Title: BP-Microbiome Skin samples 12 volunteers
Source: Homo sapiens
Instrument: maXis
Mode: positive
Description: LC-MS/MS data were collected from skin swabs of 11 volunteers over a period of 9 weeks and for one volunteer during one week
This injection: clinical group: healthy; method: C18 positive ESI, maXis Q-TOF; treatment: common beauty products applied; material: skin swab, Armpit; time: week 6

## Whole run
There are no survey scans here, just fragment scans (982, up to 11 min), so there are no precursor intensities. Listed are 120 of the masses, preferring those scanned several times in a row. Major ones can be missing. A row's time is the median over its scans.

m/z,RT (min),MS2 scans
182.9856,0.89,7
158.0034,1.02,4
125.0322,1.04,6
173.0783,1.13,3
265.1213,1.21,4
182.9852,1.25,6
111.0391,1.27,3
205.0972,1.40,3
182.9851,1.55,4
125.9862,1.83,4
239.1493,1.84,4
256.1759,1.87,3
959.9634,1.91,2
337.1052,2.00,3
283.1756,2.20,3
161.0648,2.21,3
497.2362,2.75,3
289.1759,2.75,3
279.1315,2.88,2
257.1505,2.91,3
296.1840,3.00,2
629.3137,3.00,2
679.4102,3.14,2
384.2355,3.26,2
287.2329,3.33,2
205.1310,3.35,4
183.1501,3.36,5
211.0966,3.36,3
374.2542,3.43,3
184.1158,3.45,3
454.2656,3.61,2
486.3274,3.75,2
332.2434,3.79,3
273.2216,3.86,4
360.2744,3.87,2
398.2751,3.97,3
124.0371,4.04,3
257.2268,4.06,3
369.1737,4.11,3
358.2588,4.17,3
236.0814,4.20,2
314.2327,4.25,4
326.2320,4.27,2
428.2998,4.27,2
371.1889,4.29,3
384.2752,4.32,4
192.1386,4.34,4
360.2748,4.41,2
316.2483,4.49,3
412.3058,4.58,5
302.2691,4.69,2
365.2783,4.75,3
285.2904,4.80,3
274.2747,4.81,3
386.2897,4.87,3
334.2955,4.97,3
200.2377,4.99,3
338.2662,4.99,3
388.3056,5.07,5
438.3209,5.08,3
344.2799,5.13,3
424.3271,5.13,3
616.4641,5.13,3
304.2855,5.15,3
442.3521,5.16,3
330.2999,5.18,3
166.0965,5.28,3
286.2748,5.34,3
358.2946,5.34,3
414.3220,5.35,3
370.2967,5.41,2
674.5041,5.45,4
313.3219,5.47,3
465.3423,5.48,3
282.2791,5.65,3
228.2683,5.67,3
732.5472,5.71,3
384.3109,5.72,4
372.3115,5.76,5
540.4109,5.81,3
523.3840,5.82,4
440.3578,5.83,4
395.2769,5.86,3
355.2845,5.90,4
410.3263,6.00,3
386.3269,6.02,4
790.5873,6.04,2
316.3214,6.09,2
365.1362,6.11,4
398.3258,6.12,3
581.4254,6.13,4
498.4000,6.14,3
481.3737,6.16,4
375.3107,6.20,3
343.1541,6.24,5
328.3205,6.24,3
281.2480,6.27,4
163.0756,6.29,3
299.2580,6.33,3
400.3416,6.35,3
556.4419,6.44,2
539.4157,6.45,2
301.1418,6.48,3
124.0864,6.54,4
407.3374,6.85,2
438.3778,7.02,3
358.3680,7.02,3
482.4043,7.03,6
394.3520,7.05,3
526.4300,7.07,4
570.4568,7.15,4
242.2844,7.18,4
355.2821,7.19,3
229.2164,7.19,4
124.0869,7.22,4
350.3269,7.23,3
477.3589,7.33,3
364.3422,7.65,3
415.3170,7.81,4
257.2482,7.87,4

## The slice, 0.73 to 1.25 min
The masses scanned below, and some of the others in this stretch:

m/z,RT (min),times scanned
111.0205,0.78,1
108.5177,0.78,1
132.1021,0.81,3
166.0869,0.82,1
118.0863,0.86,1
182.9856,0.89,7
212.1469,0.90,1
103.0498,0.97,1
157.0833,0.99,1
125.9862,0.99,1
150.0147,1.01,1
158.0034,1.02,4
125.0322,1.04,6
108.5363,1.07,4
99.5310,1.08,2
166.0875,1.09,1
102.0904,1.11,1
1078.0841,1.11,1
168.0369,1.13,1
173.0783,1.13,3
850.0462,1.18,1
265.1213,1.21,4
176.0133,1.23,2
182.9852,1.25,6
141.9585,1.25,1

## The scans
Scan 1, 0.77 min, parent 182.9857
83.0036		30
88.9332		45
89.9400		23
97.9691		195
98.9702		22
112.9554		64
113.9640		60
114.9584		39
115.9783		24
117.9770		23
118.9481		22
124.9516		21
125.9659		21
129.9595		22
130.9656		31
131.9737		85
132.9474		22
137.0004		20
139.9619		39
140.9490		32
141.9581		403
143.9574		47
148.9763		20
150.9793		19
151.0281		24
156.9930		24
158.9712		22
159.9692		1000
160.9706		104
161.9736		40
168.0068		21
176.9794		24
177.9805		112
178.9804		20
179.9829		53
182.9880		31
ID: Reads as inorganic or metal-containing ion. (p = 0.80)

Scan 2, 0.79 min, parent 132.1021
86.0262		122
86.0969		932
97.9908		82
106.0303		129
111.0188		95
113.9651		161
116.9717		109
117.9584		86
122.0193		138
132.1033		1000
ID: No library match. Formula candidates: C6H14NO2+ 0.16. Mass differences fit CH2O2 to 86.0969. By mass alone: 86.0969 C5H12N+.

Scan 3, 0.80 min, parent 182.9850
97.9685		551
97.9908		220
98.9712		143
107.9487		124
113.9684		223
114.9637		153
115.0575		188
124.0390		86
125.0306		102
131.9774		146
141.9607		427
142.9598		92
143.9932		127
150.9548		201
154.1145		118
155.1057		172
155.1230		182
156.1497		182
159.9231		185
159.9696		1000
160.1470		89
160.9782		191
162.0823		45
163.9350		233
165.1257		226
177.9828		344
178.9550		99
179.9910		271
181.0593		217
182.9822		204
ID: Reads as inorganic or metal-containing ion. A better scan would help confirm this. (p = 0.78)

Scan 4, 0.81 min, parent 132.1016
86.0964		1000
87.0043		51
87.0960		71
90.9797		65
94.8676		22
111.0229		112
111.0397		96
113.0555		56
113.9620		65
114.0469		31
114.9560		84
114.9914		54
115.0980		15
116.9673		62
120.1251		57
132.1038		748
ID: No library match. Formula candidates: C6H14NO2+ 0.14. Mass differences fit CH2O2 to 86.0964. By mass alone: 86.0964 C5H12N+.

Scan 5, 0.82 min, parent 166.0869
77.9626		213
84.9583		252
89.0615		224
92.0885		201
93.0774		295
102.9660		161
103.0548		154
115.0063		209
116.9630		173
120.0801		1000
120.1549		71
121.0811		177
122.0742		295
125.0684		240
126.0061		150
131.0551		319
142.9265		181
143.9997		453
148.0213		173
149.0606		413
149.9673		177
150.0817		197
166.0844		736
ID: C9H12NO2+; most likely C9H11NO2 as [M+H]+. No structure assigned. Some main peaks are unassigned, so the spectrum may be mixed.

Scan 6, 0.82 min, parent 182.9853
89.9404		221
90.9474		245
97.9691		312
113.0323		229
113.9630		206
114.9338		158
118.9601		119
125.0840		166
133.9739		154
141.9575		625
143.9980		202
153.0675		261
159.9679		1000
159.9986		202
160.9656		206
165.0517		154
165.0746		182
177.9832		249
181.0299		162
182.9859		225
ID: Reads as inorganic or metal-containing ion. A better scan would help confirm this. (p = 0.78)

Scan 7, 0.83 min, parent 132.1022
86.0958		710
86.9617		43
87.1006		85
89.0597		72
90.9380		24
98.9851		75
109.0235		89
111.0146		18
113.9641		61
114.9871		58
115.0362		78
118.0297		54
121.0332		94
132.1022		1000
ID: [M+H]+ of C6H13NO2; a weak lead is Leucine, CC(C)CC(N)C(=O)O or something close to it. (p = 0.67). Likely class: Carboxylic acids and derivatives. A better scan would help confirm this.
Peak assignments:
- 132.1022 precursor
- 89.0597 C4H9O2+ (loss of C2H5N)
- 86.0958 C5H12N+ (loss of CH2O2)

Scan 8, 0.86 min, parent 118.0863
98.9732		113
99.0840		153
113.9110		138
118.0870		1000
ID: Ion formula C5H12NO2+; adduct and structure open.

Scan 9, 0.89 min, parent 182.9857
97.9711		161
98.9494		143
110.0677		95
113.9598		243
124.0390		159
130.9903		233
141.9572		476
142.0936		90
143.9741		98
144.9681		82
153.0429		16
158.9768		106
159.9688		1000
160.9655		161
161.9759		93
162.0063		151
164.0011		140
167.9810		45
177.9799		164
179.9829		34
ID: Reads as inorganic or metal-containing ion. (p = 0.80)

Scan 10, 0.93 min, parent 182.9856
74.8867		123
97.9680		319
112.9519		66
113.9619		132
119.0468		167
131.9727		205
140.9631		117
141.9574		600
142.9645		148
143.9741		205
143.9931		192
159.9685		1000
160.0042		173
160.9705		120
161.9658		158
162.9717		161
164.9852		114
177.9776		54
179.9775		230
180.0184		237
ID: Reads as inorganic or metal-containing ion. (p = 0.80)

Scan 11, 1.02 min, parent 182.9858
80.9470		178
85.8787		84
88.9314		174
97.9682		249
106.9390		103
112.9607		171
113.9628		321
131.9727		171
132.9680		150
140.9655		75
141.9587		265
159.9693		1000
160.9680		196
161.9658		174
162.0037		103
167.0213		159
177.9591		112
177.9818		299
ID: Reads as inorganic or metal-containing ion. (p = 0.80)

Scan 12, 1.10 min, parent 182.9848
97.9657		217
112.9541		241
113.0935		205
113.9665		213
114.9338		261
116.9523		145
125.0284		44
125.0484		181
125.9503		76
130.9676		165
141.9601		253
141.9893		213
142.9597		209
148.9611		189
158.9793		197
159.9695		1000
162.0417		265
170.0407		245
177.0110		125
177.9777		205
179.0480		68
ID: Reads as inorganic or metal-containing ion. A better scan would help confirm this. (p = 0.77)

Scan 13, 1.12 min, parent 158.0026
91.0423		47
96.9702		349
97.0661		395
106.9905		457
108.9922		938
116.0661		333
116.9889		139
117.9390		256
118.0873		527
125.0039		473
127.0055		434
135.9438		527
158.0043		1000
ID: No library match. No formula scored well.

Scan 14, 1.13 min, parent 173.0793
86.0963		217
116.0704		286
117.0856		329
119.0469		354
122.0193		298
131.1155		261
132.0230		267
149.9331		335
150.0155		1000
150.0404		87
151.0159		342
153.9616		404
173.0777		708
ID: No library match. No formula scored well. Mass differences fit 3 H2O to 119.0469. By mass alone: 116.0704 C5H10NO2+.

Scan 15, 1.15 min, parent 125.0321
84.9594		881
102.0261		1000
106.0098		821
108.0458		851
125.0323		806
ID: Best ion formula, uncertain: C3H6N2NaO2+. This ion alone may not settle the call.

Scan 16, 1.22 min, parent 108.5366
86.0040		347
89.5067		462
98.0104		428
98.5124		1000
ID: Reads as inorganic or metal-containing ion. A better scan would help confirm this. (p = 0.58)

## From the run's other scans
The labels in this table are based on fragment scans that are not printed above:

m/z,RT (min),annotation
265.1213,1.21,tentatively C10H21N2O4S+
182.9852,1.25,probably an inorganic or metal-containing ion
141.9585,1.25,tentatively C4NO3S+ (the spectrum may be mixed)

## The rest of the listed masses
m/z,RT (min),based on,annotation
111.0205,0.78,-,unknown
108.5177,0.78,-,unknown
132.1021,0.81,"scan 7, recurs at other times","tentatively Leucine or an isomer, C6H13NO2 [M+H]+ (perhaps background, or a peak's tail)"
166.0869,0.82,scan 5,probably C9H11NO2 [M+H]+ (the spectrum may be mixed)
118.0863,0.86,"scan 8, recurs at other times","probably C5H12NO2+ (perhaps background, or a peak's tail)"
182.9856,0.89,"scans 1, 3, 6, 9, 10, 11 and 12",probably an inorganic or metal-containing ion
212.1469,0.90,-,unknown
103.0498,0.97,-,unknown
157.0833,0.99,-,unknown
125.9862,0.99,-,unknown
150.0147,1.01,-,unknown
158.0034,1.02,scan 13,unknown
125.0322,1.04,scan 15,tentatively C3H6N2NaO2+
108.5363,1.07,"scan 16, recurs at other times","probably an inorganic or metal-containing ion (perhaps background, or a peak's tail)"
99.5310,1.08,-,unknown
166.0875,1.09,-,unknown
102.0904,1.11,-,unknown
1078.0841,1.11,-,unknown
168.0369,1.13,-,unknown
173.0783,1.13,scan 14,unknown
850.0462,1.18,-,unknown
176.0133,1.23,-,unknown